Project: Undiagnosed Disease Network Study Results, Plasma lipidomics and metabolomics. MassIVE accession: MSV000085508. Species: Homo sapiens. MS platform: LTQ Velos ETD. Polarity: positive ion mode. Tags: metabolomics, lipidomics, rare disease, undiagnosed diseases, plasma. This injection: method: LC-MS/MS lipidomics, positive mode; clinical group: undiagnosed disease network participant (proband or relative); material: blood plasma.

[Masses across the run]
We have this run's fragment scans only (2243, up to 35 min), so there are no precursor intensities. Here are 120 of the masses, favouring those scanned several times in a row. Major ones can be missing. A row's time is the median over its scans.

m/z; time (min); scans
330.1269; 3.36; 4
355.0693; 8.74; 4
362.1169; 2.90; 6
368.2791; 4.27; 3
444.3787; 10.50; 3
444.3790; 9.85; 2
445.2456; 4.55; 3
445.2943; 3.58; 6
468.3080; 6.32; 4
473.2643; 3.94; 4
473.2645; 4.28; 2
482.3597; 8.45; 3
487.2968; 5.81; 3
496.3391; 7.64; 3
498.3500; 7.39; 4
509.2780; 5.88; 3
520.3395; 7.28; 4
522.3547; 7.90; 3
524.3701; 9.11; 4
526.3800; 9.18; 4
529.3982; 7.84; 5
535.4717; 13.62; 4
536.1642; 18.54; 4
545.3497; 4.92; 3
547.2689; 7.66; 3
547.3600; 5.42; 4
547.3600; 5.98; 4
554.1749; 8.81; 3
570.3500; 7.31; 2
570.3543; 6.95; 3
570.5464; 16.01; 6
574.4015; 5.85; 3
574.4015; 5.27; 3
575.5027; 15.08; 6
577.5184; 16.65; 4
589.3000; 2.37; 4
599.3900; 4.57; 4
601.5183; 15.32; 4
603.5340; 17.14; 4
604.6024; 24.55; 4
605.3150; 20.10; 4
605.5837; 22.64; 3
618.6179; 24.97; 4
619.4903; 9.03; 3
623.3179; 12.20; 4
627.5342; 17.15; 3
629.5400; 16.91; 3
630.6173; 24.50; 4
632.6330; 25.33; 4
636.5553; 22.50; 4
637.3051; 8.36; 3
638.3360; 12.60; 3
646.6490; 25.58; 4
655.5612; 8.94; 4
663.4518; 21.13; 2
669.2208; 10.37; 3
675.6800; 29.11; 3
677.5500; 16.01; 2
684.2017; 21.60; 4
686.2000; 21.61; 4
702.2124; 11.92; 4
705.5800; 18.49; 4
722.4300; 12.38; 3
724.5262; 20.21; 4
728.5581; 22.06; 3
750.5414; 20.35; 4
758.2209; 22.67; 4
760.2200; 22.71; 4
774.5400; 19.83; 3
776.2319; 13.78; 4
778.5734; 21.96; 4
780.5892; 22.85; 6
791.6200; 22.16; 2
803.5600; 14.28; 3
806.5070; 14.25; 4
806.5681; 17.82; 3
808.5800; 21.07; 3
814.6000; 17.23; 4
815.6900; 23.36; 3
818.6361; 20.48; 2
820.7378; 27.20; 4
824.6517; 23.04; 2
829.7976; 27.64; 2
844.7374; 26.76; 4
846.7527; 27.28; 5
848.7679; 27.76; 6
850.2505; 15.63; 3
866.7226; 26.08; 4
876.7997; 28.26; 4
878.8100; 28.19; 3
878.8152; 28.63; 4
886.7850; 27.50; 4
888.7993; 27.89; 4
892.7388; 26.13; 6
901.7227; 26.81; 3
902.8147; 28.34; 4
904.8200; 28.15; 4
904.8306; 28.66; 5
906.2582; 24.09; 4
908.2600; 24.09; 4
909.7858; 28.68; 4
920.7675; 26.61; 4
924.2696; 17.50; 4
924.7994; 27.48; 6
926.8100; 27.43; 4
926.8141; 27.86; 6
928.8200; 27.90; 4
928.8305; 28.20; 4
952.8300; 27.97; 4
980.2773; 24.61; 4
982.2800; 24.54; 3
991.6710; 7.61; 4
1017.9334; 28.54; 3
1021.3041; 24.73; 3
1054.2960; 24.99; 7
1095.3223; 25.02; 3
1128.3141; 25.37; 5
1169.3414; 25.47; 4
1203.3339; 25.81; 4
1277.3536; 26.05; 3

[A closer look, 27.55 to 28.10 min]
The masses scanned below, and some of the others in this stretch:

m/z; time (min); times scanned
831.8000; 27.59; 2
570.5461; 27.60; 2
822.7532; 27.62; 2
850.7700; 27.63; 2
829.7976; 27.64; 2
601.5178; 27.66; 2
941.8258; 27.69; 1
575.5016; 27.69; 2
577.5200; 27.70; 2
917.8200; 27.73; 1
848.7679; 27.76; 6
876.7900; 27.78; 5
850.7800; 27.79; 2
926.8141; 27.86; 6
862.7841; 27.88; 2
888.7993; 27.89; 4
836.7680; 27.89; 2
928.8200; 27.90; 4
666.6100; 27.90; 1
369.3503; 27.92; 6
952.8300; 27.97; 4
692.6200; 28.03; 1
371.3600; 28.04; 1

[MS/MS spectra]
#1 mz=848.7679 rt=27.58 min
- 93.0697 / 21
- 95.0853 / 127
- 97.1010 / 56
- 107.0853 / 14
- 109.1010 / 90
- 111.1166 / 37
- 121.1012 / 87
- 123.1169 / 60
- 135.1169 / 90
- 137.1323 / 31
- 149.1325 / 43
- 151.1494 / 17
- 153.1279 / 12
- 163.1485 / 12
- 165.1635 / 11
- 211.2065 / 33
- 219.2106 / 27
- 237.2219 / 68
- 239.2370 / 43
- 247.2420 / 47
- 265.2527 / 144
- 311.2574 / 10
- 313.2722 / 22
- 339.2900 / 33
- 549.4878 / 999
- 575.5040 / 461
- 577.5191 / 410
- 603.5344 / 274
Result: Peaks explained: 575.5040 C37H67O4+, 549.4878 C35H65O4+. Level 3: TG 50:2 | C53H98O6 | [M+NH4]+.

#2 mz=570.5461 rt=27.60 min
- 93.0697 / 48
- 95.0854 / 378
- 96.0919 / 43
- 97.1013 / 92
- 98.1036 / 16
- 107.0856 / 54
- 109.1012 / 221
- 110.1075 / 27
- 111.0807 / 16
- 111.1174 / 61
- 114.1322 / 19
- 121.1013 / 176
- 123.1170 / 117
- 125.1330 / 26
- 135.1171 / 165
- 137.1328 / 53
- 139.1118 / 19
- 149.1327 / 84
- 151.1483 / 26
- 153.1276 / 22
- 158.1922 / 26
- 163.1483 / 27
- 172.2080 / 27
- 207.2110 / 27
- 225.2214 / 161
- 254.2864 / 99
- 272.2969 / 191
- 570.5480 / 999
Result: Tentative composition C35H72NO4+. This scan alone may not settle the call.

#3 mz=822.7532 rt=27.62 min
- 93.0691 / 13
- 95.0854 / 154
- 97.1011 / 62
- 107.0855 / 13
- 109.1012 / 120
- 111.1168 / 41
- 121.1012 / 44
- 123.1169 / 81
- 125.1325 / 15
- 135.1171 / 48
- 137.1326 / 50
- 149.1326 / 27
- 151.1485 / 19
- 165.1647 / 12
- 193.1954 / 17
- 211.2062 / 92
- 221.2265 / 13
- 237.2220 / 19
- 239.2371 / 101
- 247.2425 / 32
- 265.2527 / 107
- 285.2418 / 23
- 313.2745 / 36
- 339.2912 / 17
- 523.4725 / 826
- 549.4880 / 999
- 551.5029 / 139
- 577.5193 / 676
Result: Peaks explained: 577.5193 C37H69O4+, 551.5029 C35H67O4+, 549.4880 C35H65O4+, 523.4725 C33H63O4+, 109.1012 C8H13+, 95.0854 C7H11+. Lipid: TG 48:1 (C51H96O6, [M+NH4]+).

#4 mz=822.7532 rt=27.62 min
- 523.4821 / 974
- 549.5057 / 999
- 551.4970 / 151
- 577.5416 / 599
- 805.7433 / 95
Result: Tentative composition C51H100NO6+.

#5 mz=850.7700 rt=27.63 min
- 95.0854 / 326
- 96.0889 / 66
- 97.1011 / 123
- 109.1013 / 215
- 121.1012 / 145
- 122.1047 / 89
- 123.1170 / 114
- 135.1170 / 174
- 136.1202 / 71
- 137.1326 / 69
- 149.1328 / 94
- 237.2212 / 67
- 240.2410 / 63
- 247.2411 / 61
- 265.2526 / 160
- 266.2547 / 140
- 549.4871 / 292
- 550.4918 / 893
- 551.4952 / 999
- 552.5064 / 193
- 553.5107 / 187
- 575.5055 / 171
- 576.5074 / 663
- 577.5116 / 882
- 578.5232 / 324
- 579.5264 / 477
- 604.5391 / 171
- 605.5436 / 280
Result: Fragments with one fitting formula: 135.1170 C10H15+, 121.1012 C9H13+, 109.1013 C8H13+, 97.1011 C7H13+, 95.0854 C7H11+. No confident formula. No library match.

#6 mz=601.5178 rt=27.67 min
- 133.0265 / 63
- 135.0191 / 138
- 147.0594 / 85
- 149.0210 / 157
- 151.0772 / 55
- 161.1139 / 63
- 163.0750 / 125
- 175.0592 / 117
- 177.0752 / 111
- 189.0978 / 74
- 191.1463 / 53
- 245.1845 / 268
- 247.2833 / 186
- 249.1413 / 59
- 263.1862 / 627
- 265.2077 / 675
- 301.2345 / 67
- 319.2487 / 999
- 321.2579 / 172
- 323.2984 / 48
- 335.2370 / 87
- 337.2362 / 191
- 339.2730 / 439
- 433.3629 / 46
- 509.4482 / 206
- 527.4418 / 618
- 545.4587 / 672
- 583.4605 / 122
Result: Tentative composition C39H69O4+. This scan alone may not settle the call. Much of the strong signal is not assigned to this ion.

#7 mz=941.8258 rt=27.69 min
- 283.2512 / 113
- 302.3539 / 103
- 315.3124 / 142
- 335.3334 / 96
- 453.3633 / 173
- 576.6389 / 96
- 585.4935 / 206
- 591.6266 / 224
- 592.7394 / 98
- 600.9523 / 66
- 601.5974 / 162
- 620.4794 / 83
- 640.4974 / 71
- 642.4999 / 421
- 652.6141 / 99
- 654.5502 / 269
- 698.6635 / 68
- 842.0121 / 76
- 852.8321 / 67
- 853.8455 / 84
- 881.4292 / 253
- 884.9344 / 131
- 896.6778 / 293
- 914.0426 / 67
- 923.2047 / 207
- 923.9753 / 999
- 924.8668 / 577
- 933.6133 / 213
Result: The ion is C59H109N2O6+. Another ion of the same compound would help confirm this.

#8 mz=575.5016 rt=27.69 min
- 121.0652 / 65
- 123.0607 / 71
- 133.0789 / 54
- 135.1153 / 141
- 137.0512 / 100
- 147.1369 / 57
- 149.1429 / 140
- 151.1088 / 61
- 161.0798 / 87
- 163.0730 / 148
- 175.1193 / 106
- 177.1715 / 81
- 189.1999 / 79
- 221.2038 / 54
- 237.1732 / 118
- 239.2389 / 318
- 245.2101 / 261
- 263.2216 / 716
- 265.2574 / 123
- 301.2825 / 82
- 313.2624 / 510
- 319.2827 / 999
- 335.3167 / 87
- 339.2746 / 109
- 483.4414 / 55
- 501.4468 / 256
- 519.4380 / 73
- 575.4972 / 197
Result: The ion is C37H67O4+. This scan alone may not settle the call.

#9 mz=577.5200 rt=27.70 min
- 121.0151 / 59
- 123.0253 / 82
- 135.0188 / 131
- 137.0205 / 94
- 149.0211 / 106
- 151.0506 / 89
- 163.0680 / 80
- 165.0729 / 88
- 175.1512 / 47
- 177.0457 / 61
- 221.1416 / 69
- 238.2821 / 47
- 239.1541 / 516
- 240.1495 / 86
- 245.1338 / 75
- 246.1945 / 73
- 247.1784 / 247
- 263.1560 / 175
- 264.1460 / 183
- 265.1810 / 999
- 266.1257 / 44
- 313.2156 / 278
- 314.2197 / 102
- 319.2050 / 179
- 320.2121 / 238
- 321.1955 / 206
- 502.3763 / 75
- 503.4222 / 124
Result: The ion is C37H69O4+. This scan alone may not settle the call. Much of the strong signal is not assigned to this ion.

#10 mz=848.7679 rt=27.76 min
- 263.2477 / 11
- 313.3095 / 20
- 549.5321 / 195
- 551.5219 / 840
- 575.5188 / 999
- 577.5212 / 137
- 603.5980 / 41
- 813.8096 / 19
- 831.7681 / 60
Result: The ion is C53H102NO6+. This scan alone may not settle the call.

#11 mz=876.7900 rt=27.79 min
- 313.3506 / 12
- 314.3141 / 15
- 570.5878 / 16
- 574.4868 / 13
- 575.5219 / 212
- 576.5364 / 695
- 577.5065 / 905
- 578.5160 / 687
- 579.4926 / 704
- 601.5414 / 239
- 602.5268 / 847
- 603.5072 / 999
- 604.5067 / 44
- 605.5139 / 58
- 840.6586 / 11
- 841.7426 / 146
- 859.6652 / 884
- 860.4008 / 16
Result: Tentative composition C55H104NO6+. What was isolated is the M+2 isotope of that ion.

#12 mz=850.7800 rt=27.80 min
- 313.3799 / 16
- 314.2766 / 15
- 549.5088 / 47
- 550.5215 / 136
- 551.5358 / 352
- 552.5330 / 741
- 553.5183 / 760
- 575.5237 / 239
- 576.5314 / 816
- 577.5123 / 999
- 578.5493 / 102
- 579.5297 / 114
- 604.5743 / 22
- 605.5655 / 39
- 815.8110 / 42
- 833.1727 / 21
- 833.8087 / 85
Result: Tentative composition C53H102NO6+. What was isolated is the M+2 isotope of that ion.

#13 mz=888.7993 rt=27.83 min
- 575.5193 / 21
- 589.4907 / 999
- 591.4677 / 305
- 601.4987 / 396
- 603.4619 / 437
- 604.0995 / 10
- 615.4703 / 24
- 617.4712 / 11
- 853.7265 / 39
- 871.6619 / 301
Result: Tentative composition C56H106NO6+. Much of the strong signal is not assigned to this ion.

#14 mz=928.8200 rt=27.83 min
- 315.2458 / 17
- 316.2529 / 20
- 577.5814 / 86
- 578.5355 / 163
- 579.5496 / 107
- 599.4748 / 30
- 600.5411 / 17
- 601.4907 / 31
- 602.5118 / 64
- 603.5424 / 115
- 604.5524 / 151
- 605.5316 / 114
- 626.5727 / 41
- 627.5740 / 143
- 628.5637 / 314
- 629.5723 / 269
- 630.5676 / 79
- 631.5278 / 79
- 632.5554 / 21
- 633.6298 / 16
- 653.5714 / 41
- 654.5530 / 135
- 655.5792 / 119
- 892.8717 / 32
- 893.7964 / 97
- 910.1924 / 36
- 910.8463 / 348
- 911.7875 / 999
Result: Tentative composition C59H108NO6+. What was isolated is the M+2 isotope of that ion.

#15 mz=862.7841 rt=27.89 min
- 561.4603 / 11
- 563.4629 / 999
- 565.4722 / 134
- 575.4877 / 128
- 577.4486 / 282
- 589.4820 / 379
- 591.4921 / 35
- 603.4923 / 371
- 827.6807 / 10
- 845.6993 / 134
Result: The ion is C54H104NO6+. This scan alone may not settle the call.

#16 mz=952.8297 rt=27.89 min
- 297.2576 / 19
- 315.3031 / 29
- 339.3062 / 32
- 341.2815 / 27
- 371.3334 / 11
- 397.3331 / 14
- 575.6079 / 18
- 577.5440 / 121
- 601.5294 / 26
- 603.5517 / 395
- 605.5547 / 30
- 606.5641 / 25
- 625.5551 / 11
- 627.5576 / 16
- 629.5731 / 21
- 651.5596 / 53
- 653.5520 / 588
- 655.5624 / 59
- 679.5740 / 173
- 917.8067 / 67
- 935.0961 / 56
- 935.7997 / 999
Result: The ion is C61H110NO6+. Likely class: Glycerolipids. This scan alone may not settle the call.

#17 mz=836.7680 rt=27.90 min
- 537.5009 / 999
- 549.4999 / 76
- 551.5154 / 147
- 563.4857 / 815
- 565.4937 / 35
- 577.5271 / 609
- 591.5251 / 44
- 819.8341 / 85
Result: The ion is C52H102NO6+. This scan alone may not settle the call.

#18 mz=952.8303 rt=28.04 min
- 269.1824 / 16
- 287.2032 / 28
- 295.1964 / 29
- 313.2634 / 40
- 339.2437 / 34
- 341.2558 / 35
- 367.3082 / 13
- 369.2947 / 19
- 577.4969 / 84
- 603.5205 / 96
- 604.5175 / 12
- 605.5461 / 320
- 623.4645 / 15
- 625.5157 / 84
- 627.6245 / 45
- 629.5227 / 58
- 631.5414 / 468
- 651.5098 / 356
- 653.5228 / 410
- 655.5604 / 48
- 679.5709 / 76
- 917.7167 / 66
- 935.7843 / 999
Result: The ion is C61H110NO6+. This scan alone may not settle the call.

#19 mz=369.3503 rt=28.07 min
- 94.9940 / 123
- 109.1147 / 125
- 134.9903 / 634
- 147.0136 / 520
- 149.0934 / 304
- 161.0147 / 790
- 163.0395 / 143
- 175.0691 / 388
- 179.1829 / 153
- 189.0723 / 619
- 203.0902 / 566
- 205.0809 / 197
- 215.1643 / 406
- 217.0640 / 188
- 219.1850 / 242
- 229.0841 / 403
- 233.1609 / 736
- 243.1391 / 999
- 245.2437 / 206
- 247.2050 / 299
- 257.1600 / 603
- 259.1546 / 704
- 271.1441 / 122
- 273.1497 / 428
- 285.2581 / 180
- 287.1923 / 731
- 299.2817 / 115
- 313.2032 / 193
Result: The ion is C27H45+. This scan alone may not settle the call. Much of the strong signal is not assigned to this ion.

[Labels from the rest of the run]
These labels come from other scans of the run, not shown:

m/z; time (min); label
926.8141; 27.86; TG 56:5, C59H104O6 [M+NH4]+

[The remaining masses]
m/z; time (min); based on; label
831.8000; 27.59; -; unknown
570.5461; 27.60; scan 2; tentatively C35H72NO4+
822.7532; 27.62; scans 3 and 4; TG 48:1, C51H96O6 [M+NH4]+
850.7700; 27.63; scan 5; unknown
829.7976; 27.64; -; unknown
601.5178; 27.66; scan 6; tentatively C39H69O4+ (the spectrum may be mixed)
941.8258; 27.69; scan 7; probably C59H109N2O6+
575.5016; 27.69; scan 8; probably C37H67O4+
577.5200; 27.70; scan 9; probably C37H69O4+ (the spectrum may be mixed)
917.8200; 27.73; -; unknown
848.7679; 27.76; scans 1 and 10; TG 50:2, C53H98O6 [M+NH4]+
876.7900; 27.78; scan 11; perhaps an isotope peak of C55H104NO6+
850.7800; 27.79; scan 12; perhaps an isotope peak of C53H102NO6+
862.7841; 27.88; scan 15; probably C54H104NO6+
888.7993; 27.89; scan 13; tentatively C56H106NO6+ (the spectrum may be mixed)
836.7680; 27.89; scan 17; probably C52H102NO6+
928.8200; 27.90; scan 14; perhaps an isotope peak of C59H108NO6+
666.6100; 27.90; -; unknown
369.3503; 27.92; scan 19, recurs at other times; probably C27H45+ (the spectrum may be mixed) (perhaps background, or a peak's tail)
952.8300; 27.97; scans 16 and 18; probably C61H110NO6+
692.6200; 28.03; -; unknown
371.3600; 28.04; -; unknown